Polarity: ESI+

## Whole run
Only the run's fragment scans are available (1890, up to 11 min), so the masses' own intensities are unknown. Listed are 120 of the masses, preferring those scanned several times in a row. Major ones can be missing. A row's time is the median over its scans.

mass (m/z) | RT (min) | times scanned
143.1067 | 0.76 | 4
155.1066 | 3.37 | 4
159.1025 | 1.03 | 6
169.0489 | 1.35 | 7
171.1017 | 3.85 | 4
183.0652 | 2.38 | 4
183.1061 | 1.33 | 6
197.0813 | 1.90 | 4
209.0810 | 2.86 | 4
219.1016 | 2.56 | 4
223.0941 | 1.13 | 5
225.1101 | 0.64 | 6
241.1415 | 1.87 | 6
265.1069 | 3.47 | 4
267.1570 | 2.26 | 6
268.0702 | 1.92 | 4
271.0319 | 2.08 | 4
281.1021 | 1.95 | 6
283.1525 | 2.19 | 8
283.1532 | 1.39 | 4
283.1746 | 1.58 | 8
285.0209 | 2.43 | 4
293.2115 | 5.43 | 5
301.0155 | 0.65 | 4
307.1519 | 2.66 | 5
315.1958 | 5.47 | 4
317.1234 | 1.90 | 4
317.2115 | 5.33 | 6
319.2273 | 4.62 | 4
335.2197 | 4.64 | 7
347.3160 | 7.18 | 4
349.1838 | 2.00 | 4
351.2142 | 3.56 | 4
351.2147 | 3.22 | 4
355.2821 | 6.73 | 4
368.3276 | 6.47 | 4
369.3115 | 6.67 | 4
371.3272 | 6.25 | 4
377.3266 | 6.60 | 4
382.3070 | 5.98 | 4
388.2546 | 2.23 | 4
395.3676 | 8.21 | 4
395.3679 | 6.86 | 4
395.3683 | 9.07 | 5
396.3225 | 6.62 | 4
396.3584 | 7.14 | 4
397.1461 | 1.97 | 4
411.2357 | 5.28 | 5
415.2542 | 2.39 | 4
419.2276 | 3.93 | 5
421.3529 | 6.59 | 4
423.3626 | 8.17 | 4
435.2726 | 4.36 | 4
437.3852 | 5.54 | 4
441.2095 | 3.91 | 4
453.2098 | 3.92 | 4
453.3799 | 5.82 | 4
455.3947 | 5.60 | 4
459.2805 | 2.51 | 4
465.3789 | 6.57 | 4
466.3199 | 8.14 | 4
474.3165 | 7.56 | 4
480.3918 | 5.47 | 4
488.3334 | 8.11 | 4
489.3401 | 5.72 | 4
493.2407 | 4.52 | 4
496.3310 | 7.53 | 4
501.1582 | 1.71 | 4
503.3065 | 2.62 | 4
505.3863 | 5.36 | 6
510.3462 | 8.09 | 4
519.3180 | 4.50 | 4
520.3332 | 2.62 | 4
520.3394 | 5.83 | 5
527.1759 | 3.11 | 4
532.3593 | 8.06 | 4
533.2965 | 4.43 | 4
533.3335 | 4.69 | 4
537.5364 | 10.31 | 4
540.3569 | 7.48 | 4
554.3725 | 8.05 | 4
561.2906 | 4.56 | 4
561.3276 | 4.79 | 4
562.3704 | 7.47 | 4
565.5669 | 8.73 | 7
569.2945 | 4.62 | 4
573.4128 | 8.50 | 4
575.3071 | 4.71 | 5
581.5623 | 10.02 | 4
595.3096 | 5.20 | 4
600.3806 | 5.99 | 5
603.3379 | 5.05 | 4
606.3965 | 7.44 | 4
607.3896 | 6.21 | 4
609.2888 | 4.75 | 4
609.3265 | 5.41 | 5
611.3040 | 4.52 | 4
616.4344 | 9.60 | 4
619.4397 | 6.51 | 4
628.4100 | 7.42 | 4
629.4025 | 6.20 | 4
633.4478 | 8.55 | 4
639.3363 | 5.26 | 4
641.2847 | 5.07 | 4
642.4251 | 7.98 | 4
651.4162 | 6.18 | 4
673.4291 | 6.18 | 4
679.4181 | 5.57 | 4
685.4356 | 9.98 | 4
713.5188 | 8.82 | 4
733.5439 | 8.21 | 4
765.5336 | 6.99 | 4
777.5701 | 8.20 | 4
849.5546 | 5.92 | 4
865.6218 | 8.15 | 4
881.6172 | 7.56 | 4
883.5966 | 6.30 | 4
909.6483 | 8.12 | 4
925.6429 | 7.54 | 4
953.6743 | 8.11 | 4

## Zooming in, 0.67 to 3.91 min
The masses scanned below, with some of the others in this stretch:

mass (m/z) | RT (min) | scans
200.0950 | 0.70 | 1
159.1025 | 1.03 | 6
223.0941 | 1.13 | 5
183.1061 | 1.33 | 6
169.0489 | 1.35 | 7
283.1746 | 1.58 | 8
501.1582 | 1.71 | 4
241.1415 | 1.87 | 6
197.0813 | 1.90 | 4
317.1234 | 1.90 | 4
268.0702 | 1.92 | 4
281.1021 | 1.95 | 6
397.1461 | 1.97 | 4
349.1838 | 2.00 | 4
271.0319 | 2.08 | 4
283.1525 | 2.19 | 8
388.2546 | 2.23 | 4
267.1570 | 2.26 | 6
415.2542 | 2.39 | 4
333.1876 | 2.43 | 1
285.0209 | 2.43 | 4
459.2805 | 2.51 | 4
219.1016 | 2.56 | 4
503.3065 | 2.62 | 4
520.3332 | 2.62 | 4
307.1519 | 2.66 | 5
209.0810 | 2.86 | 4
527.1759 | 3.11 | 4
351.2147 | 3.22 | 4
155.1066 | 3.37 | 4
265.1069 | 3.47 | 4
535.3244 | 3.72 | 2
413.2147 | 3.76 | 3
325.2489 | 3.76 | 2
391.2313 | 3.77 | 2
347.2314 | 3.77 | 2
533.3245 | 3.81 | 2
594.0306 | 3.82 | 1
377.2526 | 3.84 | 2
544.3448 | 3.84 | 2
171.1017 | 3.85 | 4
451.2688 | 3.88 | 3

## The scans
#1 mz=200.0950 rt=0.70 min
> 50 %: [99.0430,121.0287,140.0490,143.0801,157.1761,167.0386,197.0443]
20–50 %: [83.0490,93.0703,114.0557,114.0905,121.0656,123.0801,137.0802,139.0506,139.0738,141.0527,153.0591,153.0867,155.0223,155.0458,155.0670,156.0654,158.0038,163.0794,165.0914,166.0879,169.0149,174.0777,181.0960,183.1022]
By mass alone: 123.0801 C8H11O+, 93.0703 C7H9+.

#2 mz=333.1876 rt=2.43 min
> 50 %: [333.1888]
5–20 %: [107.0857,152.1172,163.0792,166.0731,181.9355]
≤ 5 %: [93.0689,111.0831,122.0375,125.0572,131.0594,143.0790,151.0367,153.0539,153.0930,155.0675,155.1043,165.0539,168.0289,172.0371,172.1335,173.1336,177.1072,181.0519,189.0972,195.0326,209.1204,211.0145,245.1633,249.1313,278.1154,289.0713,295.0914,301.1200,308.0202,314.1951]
By mass alone: 152.1172 C8H14N3+, 107.0857 C8H11+.

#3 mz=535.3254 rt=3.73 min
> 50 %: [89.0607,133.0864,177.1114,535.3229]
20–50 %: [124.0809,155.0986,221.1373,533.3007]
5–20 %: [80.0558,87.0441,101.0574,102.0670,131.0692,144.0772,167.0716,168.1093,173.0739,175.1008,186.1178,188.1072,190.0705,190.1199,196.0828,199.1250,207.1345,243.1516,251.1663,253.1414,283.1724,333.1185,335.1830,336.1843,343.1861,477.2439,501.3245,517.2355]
Ion formula probably C30H47O8+. A better scan would help confirm this. Estimated probability 0.84.
Peak formulas, by exact mass: 535.3229 precursor; 131.0692 C6H11O3+; 87.0441 C4H7O2+

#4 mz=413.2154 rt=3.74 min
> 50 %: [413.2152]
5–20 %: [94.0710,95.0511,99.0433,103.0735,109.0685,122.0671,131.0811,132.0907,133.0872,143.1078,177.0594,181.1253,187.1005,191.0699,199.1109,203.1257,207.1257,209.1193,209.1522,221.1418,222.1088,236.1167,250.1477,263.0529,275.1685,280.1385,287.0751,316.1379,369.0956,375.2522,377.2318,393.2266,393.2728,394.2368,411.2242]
Ion formula probably C21H33O8+. A better scan would help confirm this.

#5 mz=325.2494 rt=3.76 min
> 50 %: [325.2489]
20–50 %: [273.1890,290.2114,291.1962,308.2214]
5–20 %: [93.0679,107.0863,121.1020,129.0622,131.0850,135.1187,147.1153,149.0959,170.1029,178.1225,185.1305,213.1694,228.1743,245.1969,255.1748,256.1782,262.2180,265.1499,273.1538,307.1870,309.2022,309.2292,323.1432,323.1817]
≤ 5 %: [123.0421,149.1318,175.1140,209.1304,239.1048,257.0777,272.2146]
Ion formula C18H33N2O3+; adduct and structure open. A better scan would help confirm this.

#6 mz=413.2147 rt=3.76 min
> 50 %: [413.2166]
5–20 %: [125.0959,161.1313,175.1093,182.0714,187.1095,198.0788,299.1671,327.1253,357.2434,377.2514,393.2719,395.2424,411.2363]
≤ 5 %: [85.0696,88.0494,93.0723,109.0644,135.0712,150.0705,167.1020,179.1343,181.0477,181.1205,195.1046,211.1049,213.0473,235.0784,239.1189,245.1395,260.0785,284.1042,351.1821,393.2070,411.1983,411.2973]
Ion formula probably C21H33O8+. A better scan would help confirm this.

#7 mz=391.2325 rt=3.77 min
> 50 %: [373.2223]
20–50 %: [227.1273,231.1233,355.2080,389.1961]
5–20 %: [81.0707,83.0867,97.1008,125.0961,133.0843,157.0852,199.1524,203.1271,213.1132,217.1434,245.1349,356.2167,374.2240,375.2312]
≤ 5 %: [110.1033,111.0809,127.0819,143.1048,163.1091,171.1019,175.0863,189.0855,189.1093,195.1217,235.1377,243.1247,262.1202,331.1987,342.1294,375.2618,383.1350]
Ion formula probably C19H35O8+. A better scan would help confirm this. Estimated probability 0.75.
Candidates for C19H34O8 [M+H]+, with the chance of each: CCC(CC(C)C(=O)OCC(O)COC(=O)CCCCCCO)C(=O)OC (0.13); none of these (0.87)
Peak formulas, by exact mass: 373.2223 C19H33O7+; 231.1233 C11H19O5+; 227.1273 C12H19O4+; 217.1434 C11H21O4+; 203.1271 C10H19O4+; 195.1217 C8H19O5+; 171.1019 C9H15O3+; 157.0852 C8H13O3+; 125.0961 C8H13O+; 111.0809 C7H11O+; 97.1008 C7H13+; 81.0707 C6H9+

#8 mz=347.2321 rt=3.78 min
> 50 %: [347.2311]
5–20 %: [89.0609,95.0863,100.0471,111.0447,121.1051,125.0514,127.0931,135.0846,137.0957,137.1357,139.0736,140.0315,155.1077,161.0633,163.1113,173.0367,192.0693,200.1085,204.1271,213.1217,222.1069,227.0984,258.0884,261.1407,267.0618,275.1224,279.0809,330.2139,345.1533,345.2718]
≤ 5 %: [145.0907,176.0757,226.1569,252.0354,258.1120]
Ion formula probably C18H32N2NaO3+. This ion alone may not settle the call.

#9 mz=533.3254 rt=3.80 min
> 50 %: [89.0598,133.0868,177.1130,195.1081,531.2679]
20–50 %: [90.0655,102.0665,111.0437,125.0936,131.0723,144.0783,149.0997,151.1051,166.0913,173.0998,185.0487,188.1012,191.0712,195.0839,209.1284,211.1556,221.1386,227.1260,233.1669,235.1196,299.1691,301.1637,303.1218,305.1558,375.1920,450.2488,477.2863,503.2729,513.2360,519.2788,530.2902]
Ion formula probably C26H49N2O7S+. This ion alone may not settle the call.

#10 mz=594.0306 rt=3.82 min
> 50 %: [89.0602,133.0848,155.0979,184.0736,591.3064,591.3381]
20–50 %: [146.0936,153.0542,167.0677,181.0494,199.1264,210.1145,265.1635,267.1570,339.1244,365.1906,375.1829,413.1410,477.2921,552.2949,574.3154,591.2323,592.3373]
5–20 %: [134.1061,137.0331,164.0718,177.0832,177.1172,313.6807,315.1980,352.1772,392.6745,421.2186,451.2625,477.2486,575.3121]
By mass alone: 153.0542 C8H9O3+, 89.0602 C4H9O2+.

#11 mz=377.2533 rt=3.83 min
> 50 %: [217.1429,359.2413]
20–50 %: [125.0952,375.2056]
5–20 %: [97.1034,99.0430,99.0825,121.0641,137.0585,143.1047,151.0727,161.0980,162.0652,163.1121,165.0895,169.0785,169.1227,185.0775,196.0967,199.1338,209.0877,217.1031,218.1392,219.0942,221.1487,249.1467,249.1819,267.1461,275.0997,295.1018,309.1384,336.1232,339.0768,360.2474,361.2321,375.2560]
Ion formula probably C19H37O7+. A better scan would help confirm this. Estimated probability 0.82.
Candidates for C19H36O7 [M+H]+, with the chance of each: CCCC(CCC)(OCC(O)COC(CCC)(CCC)C(=O)O)C(=O)O (0.05); CC(C)(CCCCOCCCCC(C)(C)C(=O)OCC(O)CO)C(=O)O (in silico) (0.04); CCCC(CCC)(OCC(CO)OC(CCC)(CCC)C(=O)O)C(=O)O (0.03); none of these (0.88)
Peak formulas, by exact mass: 359.2413 C19H35O6+; 217.1429 C11H21O4+; 169.1227 C10H17O2+; 163.1121 C11H15O+; 137.0585 C8H9O2+; 125.0952 C8H13O+; 121.0641 C8H9O+; 99.0430 C5H7O2+

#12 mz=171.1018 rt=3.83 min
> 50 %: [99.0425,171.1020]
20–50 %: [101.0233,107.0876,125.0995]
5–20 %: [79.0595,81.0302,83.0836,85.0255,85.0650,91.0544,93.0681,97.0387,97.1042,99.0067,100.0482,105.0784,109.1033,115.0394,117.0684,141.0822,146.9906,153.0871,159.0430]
Ion formula probably C9H15O3+.

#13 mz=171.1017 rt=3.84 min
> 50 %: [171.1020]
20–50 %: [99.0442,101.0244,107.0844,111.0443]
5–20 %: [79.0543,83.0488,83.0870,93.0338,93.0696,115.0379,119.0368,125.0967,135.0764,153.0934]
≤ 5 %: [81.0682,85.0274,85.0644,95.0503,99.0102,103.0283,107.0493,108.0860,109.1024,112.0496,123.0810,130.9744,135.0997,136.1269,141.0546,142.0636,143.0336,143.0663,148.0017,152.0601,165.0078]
Likely formula C9H14O3 ([M+H]+, ion C9H15O3+). A better scan would help confirm this. Estimated probability 0.70.
Peak formulas, by exact mass: 171.1020 precursor; 141.0546 C7H9O3+; 125.0967 C8H13O+; 123.0810 C8H11O+; 115.0379 C5H7O3+; 111.0443 C6H7O2+; 107.0844 C8H11+; 107.0493 C7H7O+; 99.0442 C5H7O2+; 93.0696 C7H9+; 93.0338 C6H5O+; 85.0644 C5H9O+; 85.0274 C4H5O2+; 83.0488 C5H7O+; 79.0543 C6H7+

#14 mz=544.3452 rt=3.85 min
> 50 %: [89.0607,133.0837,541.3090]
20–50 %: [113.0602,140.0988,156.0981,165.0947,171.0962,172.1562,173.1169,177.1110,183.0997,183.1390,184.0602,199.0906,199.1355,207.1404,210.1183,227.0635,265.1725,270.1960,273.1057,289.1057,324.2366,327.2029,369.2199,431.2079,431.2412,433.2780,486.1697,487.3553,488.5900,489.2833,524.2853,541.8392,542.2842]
Ion formula probably C28H50NO9+. A better scan would help confirm this.

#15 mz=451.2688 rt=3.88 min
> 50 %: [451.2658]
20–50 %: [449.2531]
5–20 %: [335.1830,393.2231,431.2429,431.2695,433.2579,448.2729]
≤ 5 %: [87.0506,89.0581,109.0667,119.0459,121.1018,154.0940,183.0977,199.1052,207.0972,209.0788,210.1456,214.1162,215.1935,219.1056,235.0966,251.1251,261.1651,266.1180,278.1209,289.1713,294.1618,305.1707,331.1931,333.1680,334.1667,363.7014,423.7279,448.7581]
Ion formula probably C25H39O7+.

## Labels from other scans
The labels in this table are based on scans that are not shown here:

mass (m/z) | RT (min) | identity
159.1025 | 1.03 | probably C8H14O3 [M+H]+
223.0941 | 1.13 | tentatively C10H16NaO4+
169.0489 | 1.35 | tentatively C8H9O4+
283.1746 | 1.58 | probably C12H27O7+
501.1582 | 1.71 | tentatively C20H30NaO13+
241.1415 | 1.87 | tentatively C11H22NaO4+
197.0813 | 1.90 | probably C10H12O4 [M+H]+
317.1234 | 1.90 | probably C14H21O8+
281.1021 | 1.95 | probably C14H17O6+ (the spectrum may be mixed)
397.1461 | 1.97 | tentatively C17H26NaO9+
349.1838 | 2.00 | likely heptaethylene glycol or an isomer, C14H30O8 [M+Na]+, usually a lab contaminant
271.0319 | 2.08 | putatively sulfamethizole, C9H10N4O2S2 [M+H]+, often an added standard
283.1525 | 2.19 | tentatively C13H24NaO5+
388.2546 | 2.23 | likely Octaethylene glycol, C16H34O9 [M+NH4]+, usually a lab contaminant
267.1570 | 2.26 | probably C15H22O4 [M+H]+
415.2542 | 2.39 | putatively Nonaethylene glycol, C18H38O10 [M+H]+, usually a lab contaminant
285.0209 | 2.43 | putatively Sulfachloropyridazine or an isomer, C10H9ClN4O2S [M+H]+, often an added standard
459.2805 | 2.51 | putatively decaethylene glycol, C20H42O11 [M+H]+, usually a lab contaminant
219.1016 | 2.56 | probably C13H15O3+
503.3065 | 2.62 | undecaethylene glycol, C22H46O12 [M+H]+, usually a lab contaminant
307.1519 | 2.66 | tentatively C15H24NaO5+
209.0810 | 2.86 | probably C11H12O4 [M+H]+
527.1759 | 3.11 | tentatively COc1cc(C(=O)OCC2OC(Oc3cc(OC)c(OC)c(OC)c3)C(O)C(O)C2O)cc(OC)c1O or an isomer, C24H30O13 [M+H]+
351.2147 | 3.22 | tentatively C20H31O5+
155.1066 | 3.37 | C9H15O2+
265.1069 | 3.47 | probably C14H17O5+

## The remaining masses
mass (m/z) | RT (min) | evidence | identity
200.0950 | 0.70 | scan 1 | unlabelled
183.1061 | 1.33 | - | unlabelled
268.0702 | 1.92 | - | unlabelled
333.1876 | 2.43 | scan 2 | unlabelled
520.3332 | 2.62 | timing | probably [M+NH4]+ of the molecule that gives 503.3065 (undecaethylene glycol), usually a lab contaminant
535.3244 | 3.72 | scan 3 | tentatively C30H47O8+, in a PEG-type series, so probably a contaminant
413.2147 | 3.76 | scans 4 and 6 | tentatively C21H33O8+
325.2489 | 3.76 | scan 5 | probably C18H33N2O3+
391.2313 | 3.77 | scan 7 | tentatively C19H35O8+
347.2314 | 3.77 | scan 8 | tentatively C18H32N2NaO3+
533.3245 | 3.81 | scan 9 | tentatively C26H49N2O7S+
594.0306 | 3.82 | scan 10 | unlabelled
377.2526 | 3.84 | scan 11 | tentatively C19H37O7+
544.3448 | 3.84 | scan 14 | tentatively C28H50NO9+
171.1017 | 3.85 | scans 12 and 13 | probably C9H14O3 [M+H]+
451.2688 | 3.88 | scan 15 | tentatively C25H39O7+

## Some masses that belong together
- At 2.62 min, 2 masses probably come from one molecule, undecaethylene glycol (C22H46O12), usually a lab contaminant: 503.3065 [M+H]+ and 520.3332 [M+NH4]+.